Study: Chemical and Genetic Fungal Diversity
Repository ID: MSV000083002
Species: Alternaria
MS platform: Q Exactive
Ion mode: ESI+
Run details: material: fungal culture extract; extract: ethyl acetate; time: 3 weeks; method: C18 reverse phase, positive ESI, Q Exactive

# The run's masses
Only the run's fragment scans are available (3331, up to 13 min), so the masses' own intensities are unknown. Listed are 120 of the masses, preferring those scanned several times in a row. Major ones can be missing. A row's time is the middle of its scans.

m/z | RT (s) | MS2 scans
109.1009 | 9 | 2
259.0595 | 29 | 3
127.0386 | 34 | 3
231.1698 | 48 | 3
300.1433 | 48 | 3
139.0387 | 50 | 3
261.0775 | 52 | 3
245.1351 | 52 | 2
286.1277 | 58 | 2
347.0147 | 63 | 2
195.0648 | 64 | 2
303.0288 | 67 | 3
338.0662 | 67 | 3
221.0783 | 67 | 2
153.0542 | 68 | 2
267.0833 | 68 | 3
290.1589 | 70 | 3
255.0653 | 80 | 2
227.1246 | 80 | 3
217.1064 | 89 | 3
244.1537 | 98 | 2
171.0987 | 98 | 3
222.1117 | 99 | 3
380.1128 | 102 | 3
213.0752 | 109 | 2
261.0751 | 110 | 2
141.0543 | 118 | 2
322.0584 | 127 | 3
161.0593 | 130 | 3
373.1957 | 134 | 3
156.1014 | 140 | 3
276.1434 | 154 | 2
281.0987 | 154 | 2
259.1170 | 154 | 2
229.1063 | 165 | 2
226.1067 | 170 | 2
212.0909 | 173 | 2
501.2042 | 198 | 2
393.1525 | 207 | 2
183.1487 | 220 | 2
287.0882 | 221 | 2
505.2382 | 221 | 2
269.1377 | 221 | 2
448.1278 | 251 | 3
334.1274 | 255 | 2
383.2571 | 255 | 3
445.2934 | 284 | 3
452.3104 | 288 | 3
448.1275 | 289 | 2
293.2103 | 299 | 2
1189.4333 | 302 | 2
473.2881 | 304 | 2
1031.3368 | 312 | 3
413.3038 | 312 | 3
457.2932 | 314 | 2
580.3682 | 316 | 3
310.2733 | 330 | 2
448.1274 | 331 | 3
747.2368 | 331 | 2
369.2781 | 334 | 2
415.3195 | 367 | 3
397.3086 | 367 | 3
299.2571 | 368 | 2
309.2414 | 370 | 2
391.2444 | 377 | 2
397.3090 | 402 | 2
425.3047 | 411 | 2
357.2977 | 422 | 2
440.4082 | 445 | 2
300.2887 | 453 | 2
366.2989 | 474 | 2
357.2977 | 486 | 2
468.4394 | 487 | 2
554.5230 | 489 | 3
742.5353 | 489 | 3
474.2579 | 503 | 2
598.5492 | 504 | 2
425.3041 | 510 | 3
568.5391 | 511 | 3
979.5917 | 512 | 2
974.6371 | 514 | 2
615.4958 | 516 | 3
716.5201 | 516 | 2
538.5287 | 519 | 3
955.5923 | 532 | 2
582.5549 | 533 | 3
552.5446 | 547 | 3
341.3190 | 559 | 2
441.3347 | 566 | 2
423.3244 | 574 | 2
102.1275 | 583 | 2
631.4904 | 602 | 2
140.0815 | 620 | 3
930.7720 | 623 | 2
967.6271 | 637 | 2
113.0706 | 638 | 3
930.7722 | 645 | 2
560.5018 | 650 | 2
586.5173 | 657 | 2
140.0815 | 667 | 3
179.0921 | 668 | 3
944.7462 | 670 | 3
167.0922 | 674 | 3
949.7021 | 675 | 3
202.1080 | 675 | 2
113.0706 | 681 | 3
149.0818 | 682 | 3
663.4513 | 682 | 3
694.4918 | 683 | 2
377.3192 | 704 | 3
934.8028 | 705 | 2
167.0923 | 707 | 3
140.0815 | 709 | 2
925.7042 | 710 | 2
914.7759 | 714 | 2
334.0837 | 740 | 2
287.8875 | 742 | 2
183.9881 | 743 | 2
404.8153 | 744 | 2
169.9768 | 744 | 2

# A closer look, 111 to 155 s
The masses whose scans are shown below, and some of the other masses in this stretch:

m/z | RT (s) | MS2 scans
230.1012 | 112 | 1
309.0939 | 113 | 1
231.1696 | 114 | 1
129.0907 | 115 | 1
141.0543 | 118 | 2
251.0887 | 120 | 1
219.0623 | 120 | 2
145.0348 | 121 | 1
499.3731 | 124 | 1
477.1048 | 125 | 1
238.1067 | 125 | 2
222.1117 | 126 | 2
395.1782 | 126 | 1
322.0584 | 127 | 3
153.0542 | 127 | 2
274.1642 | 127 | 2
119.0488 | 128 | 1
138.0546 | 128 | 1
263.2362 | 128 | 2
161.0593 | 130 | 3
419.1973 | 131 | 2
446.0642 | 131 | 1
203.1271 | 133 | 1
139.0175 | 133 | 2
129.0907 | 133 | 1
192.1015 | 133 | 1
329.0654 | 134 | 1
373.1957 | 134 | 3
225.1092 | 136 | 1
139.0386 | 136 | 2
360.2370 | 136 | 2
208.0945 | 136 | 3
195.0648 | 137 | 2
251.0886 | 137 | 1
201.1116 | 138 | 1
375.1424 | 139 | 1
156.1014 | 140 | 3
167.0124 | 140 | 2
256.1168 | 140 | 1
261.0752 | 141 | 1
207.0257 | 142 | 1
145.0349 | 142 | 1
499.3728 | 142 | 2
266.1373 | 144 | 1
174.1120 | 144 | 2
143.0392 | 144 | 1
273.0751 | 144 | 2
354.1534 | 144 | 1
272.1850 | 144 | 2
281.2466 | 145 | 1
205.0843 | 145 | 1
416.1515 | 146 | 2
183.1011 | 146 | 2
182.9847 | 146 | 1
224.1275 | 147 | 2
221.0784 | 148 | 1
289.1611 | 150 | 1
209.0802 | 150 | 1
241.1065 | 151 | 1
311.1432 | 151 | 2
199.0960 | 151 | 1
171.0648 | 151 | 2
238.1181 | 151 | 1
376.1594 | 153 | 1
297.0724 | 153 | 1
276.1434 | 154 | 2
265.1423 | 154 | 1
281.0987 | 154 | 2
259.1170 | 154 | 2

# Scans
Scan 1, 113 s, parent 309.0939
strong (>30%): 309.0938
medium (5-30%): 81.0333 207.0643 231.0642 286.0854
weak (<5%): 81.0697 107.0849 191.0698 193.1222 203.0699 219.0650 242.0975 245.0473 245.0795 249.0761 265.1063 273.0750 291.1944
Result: The ion is C13H18NaO7+. This scan alone may not settle the call.

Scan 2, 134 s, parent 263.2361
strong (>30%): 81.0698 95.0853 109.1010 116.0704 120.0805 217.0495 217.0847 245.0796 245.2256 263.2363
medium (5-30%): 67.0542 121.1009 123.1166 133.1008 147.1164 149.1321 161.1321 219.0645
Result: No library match. No confident formula. Neutral losses: H2O to 245.2256. Fragments with one fitting formula: 161.1321 C12H17+, 149.1321 C11H17+, 147.1164 C11H15+, 133.1008 C10H13+, 123.1166 C9H15+, 109.1010 C8H13+, 95.0853 C7H11+, 81.0698 C6H9+, 67.0542 C5H7+.

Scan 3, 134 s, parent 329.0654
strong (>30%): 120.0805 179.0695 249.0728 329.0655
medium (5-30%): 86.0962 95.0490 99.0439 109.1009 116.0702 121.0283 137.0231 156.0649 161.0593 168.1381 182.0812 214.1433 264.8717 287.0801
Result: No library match. No confident formula. Fragments with one fitting formula: 156.0649 C7H10NO3+, 120.0805 C8H10N+, 116.0702 C5H10NO2+, 109.1009 C8H13+, 99.0439 C5H7O2+, 95.0490 C6H7O+, 86.0962 C5H12N+. Commonly read as 120.0805 (phenylalanine immonium), 86.0962 (leucine or isoleucine immonium), though other structures fit.

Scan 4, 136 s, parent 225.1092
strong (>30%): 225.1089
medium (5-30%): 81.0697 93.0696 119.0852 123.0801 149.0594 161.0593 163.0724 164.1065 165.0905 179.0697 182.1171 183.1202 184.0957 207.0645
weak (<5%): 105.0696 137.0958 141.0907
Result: Ion formula probably C10H18NaO4+. This scan alone may not settle the call.

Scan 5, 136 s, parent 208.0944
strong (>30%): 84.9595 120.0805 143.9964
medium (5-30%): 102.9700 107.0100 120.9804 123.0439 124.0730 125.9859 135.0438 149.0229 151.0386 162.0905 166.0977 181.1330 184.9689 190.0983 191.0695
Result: Ion formula probably C9H15NNaO3+. Another ion of the same compound would help confirm this.

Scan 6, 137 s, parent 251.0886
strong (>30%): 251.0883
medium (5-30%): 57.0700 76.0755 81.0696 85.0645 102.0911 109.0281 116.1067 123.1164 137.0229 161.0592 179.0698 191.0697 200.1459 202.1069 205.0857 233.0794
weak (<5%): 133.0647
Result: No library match. No confident formula. Fragments with one fitting formula: 123.1164 C9H15+, 116.1067 C6H14NO+, 109.0281 C6H5O2+, 102.0911 C5H12NO+, 85.0645 C5H9O+, 81.0696 C6H9+, 76.0755 C3H10NO+, 57.0700 C4H9+.

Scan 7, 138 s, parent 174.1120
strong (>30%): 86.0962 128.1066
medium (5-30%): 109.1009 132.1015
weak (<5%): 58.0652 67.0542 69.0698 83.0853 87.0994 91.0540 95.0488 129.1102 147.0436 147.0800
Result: Tentatively N-acetyl-l-leucine, CC(=O)NC(CC(C)C)C(=O)O or a related isomer (C8H15NO3, [M+H]+). Confidence 0.64. Class: Carboxylic acids and derivatives.
Assigned peaks: m/z 67.0542 C5H7+; m/z 86.0962 C5H12N+ (C3H4O3 lost); m/z 128.1066 C7H14NO+ (CH2O2 lost); m/z 132.1015 C6H14NO2+ (C2H2O lost)

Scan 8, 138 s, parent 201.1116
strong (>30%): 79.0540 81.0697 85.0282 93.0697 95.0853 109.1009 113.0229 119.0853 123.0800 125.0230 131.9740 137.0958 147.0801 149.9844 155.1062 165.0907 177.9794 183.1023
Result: Ion C10H17O4+, likely [M+H]+ of C10H16O4; structure open. Confidence 0.76.
Assigned peaks: m/z 79.0540 C6H7+; m/z 81.0697 C6H9+; m/z 85.0282 C4H5O2+; m/z 93.0697 C7H9+; m/z 95.0853 C7H11+; m/z 109.1009 C8H13+ (C2H4O4 lost); m/z 113.0229 C5H5O3+ (C5H12O lost); m/z 119.0853 C9H11+; m/z 123.0800 C8H11O+ (C2H6O3 lost); m/z 137.0958 C9H13O+ (CH2O2 + H2O lost); m/z 147.0801 C10H11O+ (3 H2O lost); m/z 155.1062 C9H15O2+ (CH2O2 lost); m/z 165.0907 C10H13O2+ (2 H2O lost)

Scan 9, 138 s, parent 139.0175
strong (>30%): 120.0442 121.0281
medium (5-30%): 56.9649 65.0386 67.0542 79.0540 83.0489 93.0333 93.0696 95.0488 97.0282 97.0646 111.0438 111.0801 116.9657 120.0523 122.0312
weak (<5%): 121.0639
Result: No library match. No confident formula. Fragments with one fitting formula: 65.0386 C5H5+.

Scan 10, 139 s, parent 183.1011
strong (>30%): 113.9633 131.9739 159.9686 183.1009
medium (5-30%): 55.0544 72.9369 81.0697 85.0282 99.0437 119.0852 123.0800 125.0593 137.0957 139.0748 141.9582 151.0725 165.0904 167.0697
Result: Ion C10H15O3+, likely [M+H]+ of C10H14O3; structure open. Some main peaks are unassigned, so the spectrum may be mixed.

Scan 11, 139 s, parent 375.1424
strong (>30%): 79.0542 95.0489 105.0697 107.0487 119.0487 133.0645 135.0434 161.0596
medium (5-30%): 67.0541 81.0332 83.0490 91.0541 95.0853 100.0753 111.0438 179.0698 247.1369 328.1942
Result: Ion formula probably C20H23O7+. Confidence 0.81.
Assigned peaks: m/z 67.0541 C5H7+; m/z 79.0542 C6H7+; m/z 81.0332 C5H5O+; m/z 83.0490 C5H7O+; m/z 91.0541 C7H7+; m/z 95.0489 C6H7O+; m/z 95.0853 C7H11+; m/z 105.0697 C8H9+; m/z 107.0487 C7H7O+; m/z 111.0438 C6H7O2+; m/z 119.0487 C8H7O+; m/z 133.0645 C9H9O+; m/z 135.0434 C8H7O2+; m/z 161.0596 C10H9O2+; m/z 179.0698 C10H11O3+

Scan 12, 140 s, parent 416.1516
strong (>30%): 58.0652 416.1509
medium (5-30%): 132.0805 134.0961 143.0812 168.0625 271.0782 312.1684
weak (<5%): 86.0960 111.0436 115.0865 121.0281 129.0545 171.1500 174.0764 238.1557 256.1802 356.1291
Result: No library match. No confident formula. Fragments with one fitting formula: 143.0812 C6H11N2O2+, 134.0961 C9H12N+, 132.0805 C9H10N+, 129.0545 C6H9O3+, 115.0865 C5H11N2O+, 111.0436 C6H7O2+, 86.0960 C5H12N+, 58.0652 C3H8N+.

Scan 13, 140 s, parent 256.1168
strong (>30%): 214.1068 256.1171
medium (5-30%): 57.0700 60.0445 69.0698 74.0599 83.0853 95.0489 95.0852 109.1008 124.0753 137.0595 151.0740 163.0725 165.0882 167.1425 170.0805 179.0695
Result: Ion formula probably C12H18NO5+. Confidence 0.63.
Assigned peaks: m/z 57.0700 C4H9+; m/z 60.0445 C2H6NO+; m/z 69.0698 C5H9+; m/z 74.0599 C3H8NO+; m/z 83.0853 C6H11+; m/z 95.0489 C6H7O+; m/z 95.0852 C7H11+; m/z 109.1008 C8H13+; m/z 124.0753 C7H10NO+; m/z 137.0595 C8H9O2+; m/z 151.0740 C9H11O2+; m/z 170.0805 C8H12NO3+ (C4H6O2 lost); m/z 179.0695 C10H11O3+ (C2H7NO2 lost); m/z 214.1068 C10H16NO4+ (C2H2O lost); m/z 256.1171 C12H18NO5+ precursor

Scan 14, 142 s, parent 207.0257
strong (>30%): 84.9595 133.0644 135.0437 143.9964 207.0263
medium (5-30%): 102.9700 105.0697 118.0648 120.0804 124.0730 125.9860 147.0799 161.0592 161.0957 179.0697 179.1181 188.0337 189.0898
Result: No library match. No confident formula.

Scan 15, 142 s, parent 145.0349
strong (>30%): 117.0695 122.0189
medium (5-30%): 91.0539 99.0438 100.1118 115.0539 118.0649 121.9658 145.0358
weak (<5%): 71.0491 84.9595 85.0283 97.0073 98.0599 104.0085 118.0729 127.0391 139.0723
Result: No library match. No confident formula. Fragments with one fitting formula: 99.0438 C5H7O2+.

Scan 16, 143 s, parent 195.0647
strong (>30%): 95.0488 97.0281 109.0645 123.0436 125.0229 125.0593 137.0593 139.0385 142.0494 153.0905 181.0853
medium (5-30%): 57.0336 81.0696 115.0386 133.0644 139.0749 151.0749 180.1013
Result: Ion C10H11O4+, likely [M+H]+ of C10H10O4; structure open. Confidence 0.75.
Assigned peaks: m/z 57.0336 C3H5O+; m/z 81.0696 C6H9+; m/z 95.0488 C6H7O+; m/z 97.0281 C5H5O2+ (C5H6O2 lost); m/z 109.0645 C7H9O+ (C3H2O3 lost); m/z 115.0386 C5H7O3+ (C5H4O lost); m/z 123.0436 C7H7O2+ (C3H4O2 lost); m/z 125.0229 C6H5O3+ (C4H6O lost); m/z 125.0593 C7H9O2+ (C3H2O2 lost); m/z 133.0644 C9H9O+ (CH2O3 lost); m/z 137.0593 C8H9O2+ (C2H2O2 lost); m/z 139.0385 C7H7O3+ (C3H4O lost); m/z 139.0749 C8H11O2+ (C2O2 lost); m/z 151.0749 C9H11O2+ (CO2 lost)

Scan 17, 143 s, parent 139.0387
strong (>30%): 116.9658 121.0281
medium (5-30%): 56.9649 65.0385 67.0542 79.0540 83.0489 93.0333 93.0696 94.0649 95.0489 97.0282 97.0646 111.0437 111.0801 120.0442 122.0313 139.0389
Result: Ion C7H7O3+, likely [M+H]+ of C7H6O3; structure open. Confidence 0.77.
Structure candidates for C7H6O3 [M+H]+, most likely first: 3-(furan-2-yl)prop-2-enoic acid, O=C(O)C=Cc1ccco1: 0.13; 5-(2-oxopropylidene)furan-2-one, CC(=O)C=C1C=CC(=O)O1: 0.05; other: 0.82
Assigned peaks: m/z 65.0385 C5H5+ (C2H2O3 lost); m/z 67.0542 C5H7+ (C2O3 lost); m/z 83.0489 C5H7O+ (C2O2 lost); m/z 93.0333 C6H5O+ (CH2O2 lost); m/z 95.0489 C6H7O+ (CO2 lost); m/z 97.0282 C5H5O2+ (C2H2O lost); m/z 111.0437 C6H7O2+ (CO lost); m/z 121.0281 C7H5O2+ (H2O lost); m/z 139.0389 C7H7O3+ precursor

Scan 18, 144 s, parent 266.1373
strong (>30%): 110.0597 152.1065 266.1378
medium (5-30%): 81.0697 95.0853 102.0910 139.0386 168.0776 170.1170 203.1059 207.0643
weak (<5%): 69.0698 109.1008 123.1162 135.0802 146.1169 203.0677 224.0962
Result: Ion formula probably C14H20NO4+. Confidence 0.76.
Assigned peaks: m/z 69.0698 C5H9+; m/z 81.0697 C6H9+; m/z 95.0853 C7H11+; m/z 109.1008 C8H13+; m/z 123.1162 C9H15+; m/z 135.0802 C9H11O+; m/z 139.0386 C7H7O3+; m/z 152.1065 C9H14NO+; m/z 168.0776 C9H12O3+•; m/z 170.1170 C9H16NO2+ (C5H4O2 lost); m/z 203.1059 C13H15O2+ (CH5NO2 lost); m/z 207.0643 C11H11O4+ (C3H9N lost); m/z 266.1378 C14H20NO4+ precursor

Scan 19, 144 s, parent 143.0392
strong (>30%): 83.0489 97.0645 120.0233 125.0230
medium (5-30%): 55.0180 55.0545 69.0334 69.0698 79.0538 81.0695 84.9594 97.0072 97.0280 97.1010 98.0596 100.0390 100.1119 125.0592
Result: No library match. No confident formula. Fragments with one fitting formula: 98.0596 C5H8NO+, 97.0645 C6H9O+, 83.0489 C5H7O+, 81.0695 C6H9+, 79.0538 C6H7+, 69.0698 C5H9+, 69.0334 C4H5O+, 55.0545 C4H7+.

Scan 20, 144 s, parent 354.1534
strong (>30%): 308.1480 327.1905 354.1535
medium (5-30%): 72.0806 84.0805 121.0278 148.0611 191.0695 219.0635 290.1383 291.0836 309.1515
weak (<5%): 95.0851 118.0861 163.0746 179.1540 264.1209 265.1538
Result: The ion is C17H24NO7+. Confidence 0.93.
Assigned peaks: m/z 72.0806 C4H10N+; m/z 84.0805 C5H10N+; m/z 95.0851 C7H11+; m/z 118.0861 C5H12NO2+; m/z 121.0278 C7H5O2+; m/z 163.0746 C10H11O2+; m/z 191.0695 C11H11O3+; m/z 290.1383 C16H20NO4+ (CH2O2 + H2O lost); m/z 308.1480 C16H22NO5+ (CH2O2 lost); m/z 354.1535 C17H24NO7+ precursor

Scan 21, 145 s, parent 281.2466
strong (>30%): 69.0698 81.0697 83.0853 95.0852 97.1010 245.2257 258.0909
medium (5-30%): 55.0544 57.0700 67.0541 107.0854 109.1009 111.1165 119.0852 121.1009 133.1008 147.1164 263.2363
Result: The ion is C18H33O2+. Confidence 1.00. Class: Fatty Acyls.
Assigned peaks: m/z 55.0544 C4H7+; m/z 57.0700 C4H9+; m/z 67.0541 C5H7+; m/z 69.0698 C5H9+; m/z 81.0697 C6H9+; m/z 83.0853 C6H11+; m/z 95.0852 C7H11+; m/z 97.1010 C7H13+; m/z 107.0854 C8H11+; m/z 109.1009 C8H13+; m/z 111.1165 C8H15+; m/z 119.0852 C9H11+; m/z 133.1008 C10H13+; m/z 147.1164 C11H15+; m/z 245.2257 C18H29+ (2 H2O lost); m/z 263.2363 C18H31O+ (H2O lost)

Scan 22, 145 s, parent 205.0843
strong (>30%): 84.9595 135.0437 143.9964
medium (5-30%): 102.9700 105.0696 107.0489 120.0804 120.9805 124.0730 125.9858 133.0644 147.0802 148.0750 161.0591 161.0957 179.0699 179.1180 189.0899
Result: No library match. No confident formula. Neutral losses: CO2 to 161.0957. Fragments with one fitting formula: 107.0489 C7H7O+, 105.0696 C8H9+.

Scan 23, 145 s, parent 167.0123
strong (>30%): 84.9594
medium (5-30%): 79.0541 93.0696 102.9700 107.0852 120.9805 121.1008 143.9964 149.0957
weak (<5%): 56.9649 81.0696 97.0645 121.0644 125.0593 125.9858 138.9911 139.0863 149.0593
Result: Reads as inorganic or metal-containing ion. Confidence 0.80.

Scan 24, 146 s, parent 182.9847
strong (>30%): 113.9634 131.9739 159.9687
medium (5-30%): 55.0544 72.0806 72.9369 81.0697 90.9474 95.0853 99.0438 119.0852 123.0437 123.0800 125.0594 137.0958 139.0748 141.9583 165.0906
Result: Likely iron adduct ion: FeC5H7N2O2+. This scan alone may not settle the call. Confidence 0.92.

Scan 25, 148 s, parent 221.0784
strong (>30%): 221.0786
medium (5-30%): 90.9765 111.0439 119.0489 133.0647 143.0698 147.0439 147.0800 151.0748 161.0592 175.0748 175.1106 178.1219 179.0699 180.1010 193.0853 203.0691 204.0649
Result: Ion C10H14NaO4+, likely [M+Na]+ of C10H14O4; structure open. This scan alone may not settle the call. Confidence 0.88.
Assigned peaks: m/z 111.0439 C6H7O2+; m/z 119.0489 C8H7O+; m/z 133.0647 C9H9O+; m/z 143.0698 C7H11O3+ (C3H3NaO lost); m/z 147.0439 C9H7O2+; m/z 147.0800 C10H11O+; m/z 151.0748 C9H11O2+ (CH3NaO2 lost); m/z 161.0592 C10H9O2+; m/z 179.0699 C10H11O3+; m/z 221.0786 C10H14NaO4+ precursor

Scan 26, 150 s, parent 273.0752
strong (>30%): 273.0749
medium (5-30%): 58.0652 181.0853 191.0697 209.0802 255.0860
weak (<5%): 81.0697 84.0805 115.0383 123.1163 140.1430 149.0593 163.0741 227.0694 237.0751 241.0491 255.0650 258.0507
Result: Ion C15H13O5+, likely [M+H]+ of C15H12O5; structure open.

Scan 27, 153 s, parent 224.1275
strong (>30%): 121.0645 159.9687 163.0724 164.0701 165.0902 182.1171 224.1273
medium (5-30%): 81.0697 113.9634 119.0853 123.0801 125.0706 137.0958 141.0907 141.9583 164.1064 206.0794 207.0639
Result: The ion is C12H18NO3+. This scan alone may not settle the call. Confidence 0.97.
Assigned peaks: m/z 81.0697 C6H9+; m/z 119.0853 C9H11+; m/z 121.0645 C8H9O+; m/z 123.0801 C8H11O+; m/z 137.0958 C9H13O+ (C3H5NO2 lost); m/z 141.0907 C8H13O2+ (C4H5NO lost); m/z 164.0701 C9H10NO2+ (C3H8O lost); m/z 164.1064 C10H14NO+ (C2H4O2 lost); m/z 165.0902 C10H13O2+ (C2H5NO lost); m/z 182.1171 C10H16NO2+ (C2H2O lost); m/z 224.1273 C12H18NO3+ precursor

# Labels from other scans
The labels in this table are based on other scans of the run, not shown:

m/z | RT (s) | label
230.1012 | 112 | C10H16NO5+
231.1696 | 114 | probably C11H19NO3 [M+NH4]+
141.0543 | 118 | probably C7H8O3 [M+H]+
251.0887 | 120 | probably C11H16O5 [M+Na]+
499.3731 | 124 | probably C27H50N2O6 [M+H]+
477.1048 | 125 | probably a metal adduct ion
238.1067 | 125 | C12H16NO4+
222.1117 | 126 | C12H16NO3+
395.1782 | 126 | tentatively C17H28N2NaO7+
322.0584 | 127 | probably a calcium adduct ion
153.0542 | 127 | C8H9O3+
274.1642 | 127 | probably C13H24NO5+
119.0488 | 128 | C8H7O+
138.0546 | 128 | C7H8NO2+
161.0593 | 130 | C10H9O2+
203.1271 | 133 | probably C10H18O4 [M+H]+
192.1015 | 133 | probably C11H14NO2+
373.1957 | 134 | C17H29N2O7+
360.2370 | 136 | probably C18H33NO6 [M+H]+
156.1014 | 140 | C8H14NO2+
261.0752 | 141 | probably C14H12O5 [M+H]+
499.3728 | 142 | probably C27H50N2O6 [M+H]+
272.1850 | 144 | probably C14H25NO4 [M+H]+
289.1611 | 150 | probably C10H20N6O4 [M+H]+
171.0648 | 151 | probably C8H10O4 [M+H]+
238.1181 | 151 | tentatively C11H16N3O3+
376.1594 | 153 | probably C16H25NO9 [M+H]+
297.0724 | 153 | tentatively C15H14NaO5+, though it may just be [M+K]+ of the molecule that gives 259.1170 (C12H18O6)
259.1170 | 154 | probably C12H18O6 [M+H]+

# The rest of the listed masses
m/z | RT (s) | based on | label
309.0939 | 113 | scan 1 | probably C13H18NaO7+
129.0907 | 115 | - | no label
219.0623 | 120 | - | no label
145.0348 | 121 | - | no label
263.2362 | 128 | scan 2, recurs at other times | no label (perhaps background, or a peak's tail)
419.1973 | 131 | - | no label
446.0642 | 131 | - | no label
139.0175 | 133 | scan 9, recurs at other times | no label (perhaps background, or a peak's tail)
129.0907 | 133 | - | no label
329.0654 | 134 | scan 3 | no label
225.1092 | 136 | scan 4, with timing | probably [M+Na]+ of the molecule that gives 203.1271 (C10H18O4)
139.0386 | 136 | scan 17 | probably C7H6O3 [M+H]+
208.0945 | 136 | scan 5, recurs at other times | tentatively C9H15NNaO3+ (perhaps background, or a peak's tail)
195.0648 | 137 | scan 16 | probably C10H10O4 [M+H]+
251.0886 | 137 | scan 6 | no label
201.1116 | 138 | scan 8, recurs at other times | probably C10H16O4 [M+H]+ (perhaps background, or a peak's tail)
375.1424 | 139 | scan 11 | tentatively C20H23O7+
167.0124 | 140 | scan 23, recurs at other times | probably an inorganic or metal-containing ion (perhaps background, or a peak's tail)
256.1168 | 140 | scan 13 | tentatively C12H18NO5+
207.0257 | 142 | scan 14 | no label
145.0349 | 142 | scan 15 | no label
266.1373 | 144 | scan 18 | tentatively C14H20NO4+
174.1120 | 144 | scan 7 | tentatively N-acetyl-l-leucine or an isomer, C8H15NO3 [M+H]+
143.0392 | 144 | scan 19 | no label
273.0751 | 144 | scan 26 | probably C15H12O5 [M+H]+
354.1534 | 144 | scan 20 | C17H24NO7+
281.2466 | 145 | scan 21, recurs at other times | C18H33O2+ (perhaps background, or a peak's tail)
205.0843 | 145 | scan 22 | no label
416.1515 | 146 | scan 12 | no label
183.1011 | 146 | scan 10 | probably C10H14O3 [M+H]+ (the spectrum may be mixed)
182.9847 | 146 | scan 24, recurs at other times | probably an iron adduct ion (perhaps background, or a peak's tail)
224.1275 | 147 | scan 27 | probably C12H18NO3+
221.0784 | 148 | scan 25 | probably C10H14O4 [M+Na]+
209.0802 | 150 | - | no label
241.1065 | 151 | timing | probably [M+H-H2O]+ of the molecule that gives 259.1170 (C12H18O6)
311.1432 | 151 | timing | probably [M+Na]+ of the molecule that gives 289.1611 (C10H20N6O4)
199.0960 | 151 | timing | probably [M+H]+ of the molecule that gives 221.0784 (C10H14O4)
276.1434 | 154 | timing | probably [M+NH4]+ of the molecule that gives 259.1170 (C12H18O6)
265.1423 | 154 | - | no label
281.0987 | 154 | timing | probably [M+Na]+ of the molecule that gives 259.1170 (C12H18O6)

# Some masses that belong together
- At 133 s, 2 masses probably come from one molecule, C10H18O4: 203.1271 [M+H]+ and 225.1092 [M+Na]+.
- At 148 s, 2 masses probably come from one molecule, C10H14O4: 221.0784 [M+Na]+ and 199.0960 [M+H]+.
- At 150 s, 2 masses probably come from one molecule, C10H20N6O4: 289.1611 [M+H]+ and 311.1432 [M+Na]+.
- At 154 s, 4 masses probably come from one molecule, C12H18O6: 259.1170 [M+H]+, 281.0987 [M+Na]+, 276.1434 [M+NH4]+ and 241.1065 [M+H-H2O]+.